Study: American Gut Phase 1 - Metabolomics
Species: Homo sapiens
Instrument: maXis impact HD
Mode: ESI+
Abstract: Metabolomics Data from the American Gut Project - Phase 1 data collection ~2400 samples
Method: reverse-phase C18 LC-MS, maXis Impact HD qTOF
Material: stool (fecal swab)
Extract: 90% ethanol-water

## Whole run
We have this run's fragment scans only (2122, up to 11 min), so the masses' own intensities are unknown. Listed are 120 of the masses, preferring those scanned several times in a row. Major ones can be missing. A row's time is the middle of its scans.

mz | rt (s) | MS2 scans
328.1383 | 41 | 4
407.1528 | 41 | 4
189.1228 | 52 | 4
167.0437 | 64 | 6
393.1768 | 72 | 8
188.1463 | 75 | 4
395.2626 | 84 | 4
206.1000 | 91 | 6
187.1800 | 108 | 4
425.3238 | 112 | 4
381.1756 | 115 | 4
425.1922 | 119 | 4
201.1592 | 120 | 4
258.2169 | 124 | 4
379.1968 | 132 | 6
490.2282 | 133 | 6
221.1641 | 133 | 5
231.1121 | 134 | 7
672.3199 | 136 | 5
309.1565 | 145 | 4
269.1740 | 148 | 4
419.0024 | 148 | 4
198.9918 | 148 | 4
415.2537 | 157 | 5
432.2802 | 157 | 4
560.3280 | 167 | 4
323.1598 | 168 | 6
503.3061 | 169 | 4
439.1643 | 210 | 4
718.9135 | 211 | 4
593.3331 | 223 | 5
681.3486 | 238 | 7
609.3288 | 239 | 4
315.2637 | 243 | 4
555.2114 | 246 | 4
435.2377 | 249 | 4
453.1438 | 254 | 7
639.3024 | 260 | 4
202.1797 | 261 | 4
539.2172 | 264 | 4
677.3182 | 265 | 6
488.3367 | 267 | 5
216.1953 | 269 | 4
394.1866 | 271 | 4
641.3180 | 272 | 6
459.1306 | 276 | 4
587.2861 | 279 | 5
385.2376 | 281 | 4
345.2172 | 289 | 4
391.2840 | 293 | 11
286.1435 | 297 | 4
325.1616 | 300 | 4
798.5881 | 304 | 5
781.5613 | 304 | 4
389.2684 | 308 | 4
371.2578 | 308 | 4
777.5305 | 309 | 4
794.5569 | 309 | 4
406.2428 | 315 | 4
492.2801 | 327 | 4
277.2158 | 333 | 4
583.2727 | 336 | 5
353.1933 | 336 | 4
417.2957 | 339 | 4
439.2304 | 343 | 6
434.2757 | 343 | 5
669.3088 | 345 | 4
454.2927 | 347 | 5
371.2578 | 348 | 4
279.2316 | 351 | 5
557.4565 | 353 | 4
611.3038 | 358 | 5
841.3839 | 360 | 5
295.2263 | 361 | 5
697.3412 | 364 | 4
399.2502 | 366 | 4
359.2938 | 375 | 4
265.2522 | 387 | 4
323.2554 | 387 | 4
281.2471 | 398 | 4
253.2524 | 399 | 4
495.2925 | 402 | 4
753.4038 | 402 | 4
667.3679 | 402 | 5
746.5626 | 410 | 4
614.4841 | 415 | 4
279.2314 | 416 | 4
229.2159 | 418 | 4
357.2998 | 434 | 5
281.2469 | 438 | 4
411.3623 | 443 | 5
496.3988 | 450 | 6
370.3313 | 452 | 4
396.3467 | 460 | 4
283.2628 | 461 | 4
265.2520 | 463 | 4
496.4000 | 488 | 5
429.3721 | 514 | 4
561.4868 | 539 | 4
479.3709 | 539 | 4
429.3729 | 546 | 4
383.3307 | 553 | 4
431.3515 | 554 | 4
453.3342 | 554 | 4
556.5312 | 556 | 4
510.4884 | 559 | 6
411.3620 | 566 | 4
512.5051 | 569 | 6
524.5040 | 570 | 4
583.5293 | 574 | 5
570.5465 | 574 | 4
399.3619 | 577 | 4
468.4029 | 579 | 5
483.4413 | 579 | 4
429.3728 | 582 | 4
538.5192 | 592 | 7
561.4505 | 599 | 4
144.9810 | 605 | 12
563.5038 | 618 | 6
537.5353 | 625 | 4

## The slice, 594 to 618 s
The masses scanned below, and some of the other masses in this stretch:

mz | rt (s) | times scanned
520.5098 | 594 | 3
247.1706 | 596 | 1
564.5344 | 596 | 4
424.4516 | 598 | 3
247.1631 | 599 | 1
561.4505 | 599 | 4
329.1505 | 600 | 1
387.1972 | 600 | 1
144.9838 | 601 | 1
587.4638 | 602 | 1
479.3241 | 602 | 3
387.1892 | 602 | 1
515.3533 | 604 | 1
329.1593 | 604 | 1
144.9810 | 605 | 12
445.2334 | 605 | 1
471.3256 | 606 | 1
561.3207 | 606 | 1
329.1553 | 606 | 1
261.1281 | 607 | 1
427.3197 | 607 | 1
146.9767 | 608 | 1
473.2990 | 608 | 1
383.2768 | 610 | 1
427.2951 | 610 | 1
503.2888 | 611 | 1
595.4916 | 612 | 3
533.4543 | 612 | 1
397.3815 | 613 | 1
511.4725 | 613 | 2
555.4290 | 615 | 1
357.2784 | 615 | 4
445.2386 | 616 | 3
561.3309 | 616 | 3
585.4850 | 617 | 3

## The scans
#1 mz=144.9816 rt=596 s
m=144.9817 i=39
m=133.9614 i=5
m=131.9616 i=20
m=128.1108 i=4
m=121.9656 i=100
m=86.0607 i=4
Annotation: Tentative composition C5H2N2NaS+. A better scan would help confirm this. Much of the strong signal is not assigned to this ion.

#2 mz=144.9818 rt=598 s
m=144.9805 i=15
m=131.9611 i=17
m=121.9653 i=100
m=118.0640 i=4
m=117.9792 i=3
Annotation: Tentative composition C5H2N2NaS+. A better scan would help confirm this. Much of the strong signal is not assigned to this ion.

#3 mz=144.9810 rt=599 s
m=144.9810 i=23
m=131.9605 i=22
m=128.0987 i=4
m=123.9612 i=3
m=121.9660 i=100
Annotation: Likely inorganic or metal-containing ion.

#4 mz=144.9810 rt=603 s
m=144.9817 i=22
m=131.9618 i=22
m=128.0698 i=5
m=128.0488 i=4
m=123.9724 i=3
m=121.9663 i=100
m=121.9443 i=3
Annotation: Likely inorganic or metal-containing ion.

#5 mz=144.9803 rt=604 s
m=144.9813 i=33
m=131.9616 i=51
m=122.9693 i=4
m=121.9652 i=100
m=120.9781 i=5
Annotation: Likely inorganic or metal-containing ion.

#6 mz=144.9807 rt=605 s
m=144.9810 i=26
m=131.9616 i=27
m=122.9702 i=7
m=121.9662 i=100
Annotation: Likely inorganic or metal-containing ion.

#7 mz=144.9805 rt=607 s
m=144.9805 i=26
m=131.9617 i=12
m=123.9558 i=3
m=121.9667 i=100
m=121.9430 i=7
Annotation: Tentative composition C2H7ClO3P+. A better scan would help confirm this. Much of the strong signal is not assigned to this ion.

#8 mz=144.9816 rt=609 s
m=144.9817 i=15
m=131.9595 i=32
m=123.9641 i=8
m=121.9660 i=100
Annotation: Likely inorganic or metal-containing ion.

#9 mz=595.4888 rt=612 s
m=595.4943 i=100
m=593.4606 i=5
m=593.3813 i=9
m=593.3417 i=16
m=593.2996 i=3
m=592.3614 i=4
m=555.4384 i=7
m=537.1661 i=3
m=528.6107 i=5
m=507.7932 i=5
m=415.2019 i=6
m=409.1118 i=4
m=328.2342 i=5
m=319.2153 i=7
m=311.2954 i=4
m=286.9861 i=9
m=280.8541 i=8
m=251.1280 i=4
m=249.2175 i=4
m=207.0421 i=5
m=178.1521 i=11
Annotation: Tentative composition C36H67O6+. A better scan would help confirm this.

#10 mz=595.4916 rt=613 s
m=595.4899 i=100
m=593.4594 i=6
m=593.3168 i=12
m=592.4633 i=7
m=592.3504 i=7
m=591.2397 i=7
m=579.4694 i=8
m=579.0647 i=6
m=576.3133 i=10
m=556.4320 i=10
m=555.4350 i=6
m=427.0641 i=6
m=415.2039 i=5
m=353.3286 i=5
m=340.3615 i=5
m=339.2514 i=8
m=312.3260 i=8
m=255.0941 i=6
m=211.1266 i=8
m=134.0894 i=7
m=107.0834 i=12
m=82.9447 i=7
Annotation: Tentative composition C36H67O6+. A better scan would help confirm this.

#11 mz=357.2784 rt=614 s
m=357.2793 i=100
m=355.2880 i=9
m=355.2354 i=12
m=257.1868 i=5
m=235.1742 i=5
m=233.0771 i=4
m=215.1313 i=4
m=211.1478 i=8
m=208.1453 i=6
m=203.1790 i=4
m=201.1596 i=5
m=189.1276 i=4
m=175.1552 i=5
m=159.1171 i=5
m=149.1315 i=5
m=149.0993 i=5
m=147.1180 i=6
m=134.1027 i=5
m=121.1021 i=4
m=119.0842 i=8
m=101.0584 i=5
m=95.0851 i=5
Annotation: Tentative composition C24H37O2+.

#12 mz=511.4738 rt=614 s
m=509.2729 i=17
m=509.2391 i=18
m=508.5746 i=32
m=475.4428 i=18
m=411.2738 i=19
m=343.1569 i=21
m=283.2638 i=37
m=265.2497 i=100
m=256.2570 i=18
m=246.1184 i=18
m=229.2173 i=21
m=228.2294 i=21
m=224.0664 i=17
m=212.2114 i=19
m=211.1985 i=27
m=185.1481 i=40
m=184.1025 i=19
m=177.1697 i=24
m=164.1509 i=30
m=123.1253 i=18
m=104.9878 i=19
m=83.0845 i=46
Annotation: Ion formula C32H63O4+; adduct and structure open. A better scan would help confirm this. Much of the strong signal is not assigned to this ion.

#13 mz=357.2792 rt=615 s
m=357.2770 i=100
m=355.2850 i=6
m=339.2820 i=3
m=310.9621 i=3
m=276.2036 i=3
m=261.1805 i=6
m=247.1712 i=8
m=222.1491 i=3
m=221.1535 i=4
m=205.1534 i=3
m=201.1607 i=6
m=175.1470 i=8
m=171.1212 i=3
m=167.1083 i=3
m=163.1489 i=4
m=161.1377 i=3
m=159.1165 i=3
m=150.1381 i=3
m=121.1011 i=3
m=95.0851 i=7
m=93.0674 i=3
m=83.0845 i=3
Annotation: Tentative composition C24H37O2+.

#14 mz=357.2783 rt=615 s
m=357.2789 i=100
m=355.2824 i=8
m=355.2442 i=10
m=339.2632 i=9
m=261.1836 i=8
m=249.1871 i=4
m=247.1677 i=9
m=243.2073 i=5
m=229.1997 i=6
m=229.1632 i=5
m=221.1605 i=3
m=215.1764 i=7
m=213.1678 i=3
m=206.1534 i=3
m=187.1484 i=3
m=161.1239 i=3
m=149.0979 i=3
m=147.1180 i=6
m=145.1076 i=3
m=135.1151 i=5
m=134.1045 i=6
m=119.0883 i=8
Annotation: Tentative composition C24H37O2+.

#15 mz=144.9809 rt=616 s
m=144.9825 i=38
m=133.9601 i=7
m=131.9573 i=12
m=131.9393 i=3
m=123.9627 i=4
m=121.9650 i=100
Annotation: Tentative composition C2H7ClO3P+. A better scan would help confirm this. Much of the strong signal is not assigned to this ion.

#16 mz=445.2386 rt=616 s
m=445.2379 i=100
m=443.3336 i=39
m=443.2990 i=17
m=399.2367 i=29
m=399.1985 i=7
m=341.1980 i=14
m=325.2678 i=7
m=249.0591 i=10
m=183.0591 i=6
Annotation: Tentative composition C27H30FN4O+. A better scan would help confirm this.

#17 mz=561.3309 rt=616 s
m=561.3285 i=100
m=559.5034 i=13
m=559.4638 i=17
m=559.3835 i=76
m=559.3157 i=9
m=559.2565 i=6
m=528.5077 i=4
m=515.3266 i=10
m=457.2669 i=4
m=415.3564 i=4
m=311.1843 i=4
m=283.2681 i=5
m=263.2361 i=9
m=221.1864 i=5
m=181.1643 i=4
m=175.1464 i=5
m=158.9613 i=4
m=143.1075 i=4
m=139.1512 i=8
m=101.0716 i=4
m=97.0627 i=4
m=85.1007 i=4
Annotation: Precursor loses CH2O2 to 515.3266. Fragments with one fitting formula: 101.0716 C4H9N2O+, 85.1007 C6H13+.

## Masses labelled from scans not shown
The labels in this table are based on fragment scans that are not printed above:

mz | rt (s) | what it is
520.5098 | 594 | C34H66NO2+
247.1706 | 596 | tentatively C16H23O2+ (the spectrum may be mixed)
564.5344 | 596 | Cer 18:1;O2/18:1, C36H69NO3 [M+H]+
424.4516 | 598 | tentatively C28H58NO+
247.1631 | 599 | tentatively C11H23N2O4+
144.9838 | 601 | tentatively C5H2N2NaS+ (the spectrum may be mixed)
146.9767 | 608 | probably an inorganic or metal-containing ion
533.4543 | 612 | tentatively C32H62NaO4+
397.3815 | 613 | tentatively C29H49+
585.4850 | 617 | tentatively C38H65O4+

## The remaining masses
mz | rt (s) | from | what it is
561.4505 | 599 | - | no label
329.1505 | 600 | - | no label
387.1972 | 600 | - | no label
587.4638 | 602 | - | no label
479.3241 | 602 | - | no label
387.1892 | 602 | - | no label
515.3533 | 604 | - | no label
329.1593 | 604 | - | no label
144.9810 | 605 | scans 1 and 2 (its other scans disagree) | tentatively C5H2N2NaS+ (the spectrum may be mixed)
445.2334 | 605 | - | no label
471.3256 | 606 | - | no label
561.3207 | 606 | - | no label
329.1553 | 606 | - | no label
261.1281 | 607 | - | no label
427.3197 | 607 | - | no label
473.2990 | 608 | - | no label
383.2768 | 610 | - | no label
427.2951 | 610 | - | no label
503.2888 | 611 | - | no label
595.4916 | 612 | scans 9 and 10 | tentatively C36H67O6+
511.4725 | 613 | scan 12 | probably C32H63O4+ (the spectrum may be mixed)
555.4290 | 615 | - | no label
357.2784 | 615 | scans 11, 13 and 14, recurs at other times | tentatively C24H37O2+ (perhaps background, or a peak's tail)
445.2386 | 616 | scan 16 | tentatively C27H30FN4O+
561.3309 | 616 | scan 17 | no label